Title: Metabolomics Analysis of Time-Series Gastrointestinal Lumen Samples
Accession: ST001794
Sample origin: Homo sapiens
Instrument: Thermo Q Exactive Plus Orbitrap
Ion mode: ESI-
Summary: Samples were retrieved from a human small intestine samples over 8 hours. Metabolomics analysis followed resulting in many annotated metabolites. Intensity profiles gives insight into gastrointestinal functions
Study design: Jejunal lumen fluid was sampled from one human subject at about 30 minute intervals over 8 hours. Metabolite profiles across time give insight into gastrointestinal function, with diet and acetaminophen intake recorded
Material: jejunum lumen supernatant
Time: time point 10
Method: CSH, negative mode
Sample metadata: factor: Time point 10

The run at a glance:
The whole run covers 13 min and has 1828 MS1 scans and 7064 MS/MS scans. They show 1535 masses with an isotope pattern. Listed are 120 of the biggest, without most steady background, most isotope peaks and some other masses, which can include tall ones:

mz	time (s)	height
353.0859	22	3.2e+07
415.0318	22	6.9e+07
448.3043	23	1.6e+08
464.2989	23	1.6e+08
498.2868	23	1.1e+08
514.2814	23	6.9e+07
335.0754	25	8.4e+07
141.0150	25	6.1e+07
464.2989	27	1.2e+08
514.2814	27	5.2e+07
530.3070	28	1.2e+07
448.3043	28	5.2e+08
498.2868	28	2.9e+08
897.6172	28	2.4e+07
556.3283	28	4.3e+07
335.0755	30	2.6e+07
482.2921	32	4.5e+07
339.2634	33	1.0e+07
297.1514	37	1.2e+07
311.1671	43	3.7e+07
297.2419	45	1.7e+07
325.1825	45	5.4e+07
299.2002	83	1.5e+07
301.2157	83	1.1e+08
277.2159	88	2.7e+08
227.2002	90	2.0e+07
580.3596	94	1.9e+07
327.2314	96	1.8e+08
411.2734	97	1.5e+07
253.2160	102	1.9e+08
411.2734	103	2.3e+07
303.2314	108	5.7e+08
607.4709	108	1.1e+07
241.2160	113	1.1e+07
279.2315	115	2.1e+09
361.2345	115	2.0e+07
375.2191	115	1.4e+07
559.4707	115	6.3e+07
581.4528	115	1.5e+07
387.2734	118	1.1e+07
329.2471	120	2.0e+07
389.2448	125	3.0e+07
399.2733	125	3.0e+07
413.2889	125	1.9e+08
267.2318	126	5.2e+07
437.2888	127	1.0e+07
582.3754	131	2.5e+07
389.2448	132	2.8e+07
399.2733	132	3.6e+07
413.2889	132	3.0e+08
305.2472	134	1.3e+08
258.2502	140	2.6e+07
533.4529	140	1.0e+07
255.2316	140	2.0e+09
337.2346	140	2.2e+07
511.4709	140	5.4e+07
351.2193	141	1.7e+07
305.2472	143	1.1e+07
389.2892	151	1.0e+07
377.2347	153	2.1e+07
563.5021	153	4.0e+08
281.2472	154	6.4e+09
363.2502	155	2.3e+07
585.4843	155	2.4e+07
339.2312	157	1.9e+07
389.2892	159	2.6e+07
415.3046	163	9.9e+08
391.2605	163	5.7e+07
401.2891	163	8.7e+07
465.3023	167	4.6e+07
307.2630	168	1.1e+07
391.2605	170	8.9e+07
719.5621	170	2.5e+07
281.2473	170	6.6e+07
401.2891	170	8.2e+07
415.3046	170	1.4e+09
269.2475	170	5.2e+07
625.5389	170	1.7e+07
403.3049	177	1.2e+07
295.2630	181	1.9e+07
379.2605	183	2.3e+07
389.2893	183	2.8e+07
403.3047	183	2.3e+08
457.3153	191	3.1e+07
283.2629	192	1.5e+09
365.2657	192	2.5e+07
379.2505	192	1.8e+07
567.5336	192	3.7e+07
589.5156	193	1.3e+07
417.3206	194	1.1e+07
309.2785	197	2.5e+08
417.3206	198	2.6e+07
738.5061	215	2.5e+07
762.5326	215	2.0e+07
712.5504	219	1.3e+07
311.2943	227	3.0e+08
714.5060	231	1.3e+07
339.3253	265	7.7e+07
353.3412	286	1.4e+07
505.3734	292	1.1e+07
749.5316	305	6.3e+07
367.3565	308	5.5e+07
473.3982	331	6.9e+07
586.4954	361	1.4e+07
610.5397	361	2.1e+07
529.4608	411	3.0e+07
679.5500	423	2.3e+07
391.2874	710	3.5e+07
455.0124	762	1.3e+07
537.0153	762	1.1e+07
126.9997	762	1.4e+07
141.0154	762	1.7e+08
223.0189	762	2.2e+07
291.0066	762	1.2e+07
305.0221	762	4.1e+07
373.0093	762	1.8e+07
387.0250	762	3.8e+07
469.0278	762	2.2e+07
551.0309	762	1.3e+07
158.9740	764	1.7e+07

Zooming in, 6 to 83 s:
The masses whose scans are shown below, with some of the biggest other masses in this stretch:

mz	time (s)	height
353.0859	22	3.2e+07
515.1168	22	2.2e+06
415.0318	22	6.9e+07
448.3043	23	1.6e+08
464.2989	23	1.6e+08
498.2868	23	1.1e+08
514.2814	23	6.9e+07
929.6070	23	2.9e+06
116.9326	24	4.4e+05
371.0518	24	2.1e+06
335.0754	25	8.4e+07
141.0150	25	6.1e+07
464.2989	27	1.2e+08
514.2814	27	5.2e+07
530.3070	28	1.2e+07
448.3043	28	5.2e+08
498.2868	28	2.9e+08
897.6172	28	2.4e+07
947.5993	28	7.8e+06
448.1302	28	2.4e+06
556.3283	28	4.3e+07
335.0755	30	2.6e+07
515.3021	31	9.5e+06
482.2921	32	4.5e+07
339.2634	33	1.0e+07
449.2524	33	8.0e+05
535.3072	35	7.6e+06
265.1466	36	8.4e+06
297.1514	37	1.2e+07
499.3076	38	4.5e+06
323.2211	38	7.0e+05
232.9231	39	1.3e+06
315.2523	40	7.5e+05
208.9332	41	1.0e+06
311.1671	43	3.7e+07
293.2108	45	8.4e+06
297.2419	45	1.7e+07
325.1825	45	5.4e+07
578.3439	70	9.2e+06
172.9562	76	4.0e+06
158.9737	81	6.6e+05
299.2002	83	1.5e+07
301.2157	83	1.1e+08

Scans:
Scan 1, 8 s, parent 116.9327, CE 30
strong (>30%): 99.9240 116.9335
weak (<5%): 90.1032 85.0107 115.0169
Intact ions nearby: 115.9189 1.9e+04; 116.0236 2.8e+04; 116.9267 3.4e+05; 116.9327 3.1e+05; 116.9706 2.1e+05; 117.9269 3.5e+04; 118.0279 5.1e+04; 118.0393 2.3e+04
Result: Reads as inorganic or metal-containing ion. (p = 0.65) The spectrum may be mixed.

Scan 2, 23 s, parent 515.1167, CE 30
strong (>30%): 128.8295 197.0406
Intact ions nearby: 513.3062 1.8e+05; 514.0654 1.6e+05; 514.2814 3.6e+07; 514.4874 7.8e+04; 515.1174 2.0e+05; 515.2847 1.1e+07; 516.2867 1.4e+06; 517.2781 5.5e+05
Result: Composition C25H23O12-; not identified further. This scan alone may not settle the call. The spectrum may be mixed.

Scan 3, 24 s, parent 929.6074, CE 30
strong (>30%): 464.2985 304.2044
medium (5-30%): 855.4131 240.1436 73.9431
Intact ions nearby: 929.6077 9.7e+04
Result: Ion formula probably C52H85N2O12-. (p = 0.85).
Fragment ions:
- 240.1436 = C9H22NO6-
- 304.2044 = C22H26N-
- 464.2985 = C26H42NO6-

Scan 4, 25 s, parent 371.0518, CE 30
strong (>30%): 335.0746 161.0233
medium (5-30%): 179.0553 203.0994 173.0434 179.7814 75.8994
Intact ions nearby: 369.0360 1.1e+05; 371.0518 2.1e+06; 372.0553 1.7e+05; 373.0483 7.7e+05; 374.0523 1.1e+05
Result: Ion formula probably C16H16ClO8-. This ion alone may not settle the call. (p = 0.61).
Fragment ions:
- 161.0233 = C9H5O3-
- 179.0553 = C6H11O6-
- 335.0746 = C16H15O8- loss of HCl

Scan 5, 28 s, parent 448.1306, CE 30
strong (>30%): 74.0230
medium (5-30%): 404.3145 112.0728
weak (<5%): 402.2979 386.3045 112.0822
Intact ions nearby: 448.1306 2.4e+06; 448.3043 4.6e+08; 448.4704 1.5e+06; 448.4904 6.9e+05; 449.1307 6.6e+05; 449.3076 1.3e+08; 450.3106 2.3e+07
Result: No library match. No formula scored well. The spectrum may be mixed.

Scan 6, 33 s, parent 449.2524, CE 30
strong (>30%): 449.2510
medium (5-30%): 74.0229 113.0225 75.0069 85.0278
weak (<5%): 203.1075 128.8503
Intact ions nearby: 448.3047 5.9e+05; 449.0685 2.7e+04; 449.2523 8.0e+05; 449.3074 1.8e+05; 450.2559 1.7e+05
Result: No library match. Formula candidates: C19H38N4O6P-, score 0.27.

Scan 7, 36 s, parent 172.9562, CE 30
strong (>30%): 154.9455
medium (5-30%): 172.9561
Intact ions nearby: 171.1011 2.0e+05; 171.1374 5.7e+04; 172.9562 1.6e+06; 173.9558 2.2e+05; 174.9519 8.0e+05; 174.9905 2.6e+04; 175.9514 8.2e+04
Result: Ion formula probably C7H3Cl2O-. Possibly formed in the source. (p = 0.83)

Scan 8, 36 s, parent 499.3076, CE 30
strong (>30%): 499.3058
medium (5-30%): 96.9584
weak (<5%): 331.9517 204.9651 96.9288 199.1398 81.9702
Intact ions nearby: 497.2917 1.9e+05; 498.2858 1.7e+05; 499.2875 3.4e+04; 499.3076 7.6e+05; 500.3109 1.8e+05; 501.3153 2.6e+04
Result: Ion formula probably C27H47O6S-. This ion alone may not settle the call.

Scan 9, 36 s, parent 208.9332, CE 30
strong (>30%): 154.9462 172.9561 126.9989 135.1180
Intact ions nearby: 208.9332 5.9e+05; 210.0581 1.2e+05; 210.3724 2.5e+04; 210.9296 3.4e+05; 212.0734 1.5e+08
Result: Ion formula probably C7H4Cl3O-. This scan alone may not settle the call. (p = 0.86).
Fragment ions:
- 172.9561 = C7H3Cl2O- loss of HCl

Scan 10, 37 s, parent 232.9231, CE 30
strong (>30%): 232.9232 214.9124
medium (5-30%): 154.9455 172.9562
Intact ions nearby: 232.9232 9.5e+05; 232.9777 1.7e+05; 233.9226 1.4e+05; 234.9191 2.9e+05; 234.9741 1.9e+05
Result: Reads as inorganic or metal-containing ion. (p = 0.80)

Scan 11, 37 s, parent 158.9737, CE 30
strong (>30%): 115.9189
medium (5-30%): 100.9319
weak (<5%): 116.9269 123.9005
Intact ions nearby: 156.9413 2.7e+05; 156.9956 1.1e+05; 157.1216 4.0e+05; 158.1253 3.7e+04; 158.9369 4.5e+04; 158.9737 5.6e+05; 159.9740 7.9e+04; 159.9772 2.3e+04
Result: Reads as inorganic or metal-containing ion. (p = 0.80)

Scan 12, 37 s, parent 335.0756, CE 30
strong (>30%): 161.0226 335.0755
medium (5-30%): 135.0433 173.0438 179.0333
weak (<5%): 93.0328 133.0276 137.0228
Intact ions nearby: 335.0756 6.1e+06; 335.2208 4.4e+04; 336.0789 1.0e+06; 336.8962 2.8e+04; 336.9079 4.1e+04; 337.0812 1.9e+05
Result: Ion formula probably C16H15O8-. This ion alone may not settle the call. (p = 0.76).
Fragment ions:
- 161.0226 = C9H5O3-
- 173.0438 = C7H9O5-
- 179.0333 = C9H7O4-
- 335.0755 = C16H15O8- (precursor)

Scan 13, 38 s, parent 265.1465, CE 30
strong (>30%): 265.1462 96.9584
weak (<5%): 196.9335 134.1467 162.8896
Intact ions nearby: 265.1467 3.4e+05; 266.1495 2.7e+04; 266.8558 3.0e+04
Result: Ion formula probably C12H25O4S-.

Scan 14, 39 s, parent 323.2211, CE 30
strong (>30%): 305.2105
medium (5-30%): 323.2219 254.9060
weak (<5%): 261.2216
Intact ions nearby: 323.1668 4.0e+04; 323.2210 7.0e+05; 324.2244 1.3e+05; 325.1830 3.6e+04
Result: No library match. Formula candidates: C19H31O4-, score 0.94. Top candidate: [M-H]- of C19H32O4. Under C19H31O4-: assigned ions: 305.2105 C19H29O3-, 261.2216 C18H29O-. Precursor loses H2O to 305.2105.

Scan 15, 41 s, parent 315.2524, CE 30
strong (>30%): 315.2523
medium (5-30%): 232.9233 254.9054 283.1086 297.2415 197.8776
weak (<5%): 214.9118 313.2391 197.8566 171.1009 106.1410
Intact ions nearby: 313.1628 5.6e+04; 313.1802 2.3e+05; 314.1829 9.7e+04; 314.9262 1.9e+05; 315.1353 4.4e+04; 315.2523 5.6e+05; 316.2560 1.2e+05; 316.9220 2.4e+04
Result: Ion C18H35O4-, likely [M-H]- of C18H36O4; structure open.

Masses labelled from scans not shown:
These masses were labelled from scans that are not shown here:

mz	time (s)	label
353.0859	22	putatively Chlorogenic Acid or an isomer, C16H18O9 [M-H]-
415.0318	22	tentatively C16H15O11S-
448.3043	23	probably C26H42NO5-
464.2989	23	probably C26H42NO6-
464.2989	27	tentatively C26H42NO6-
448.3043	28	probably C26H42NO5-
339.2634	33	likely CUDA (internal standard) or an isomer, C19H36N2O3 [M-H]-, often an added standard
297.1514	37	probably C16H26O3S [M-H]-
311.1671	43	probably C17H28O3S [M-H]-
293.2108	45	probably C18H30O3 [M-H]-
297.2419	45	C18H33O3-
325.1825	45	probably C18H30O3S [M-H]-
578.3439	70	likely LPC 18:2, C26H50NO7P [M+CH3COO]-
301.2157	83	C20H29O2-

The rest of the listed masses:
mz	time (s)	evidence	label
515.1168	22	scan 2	probably C25H23O12- (the spectrum may be mixed)
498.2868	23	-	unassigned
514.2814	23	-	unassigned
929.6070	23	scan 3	tentatively C52H85N2O12-
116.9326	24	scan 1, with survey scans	probably an isotope peak of 114.9344
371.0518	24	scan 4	tentatively C16H16ClO8-
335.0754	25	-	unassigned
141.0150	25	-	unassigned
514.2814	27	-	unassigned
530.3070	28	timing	probably [M-H+CH3COONa]- of the molecule that gives 448.3043 (C26H43NO5)
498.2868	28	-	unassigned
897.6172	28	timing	probably [2M-H]- of the molecule that gives 448.3043 (C26H43NO5)
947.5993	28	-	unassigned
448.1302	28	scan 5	unassigned
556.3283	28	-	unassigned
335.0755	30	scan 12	tentatively C16H15O8-
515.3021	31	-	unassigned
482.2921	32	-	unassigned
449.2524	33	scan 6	unassigned
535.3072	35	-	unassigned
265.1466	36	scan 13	tentatively C12H25O4S-
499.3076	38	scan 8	tentatively C27H47O6S-
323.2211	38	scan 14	unassigned
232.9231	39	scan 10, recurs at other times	probably an inorganic or metal-containing ion (perhaps background, or a peak's tail)
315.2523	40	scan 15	probably C18H36O4 [M-H]-
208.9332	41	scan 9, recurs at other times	tentatively C7H4Cl3O- (perhaps background, or a peak's tail)
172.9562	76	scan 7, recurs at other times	tentatively C7H3Cl2O- (perhaps background, or a peak's tail)
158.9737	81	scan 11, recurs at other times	probably an inorganic or metal-containing ion (perhaps background, or a peak's tail)
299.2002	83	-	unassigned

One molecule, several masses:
- At 28 s, 3 masses probably come from one molecule, C26H43NO5: 448.3043 [M-H]-, 530.3070 [M-H+CH3COONa]- and 897.6172 [2M-H]-.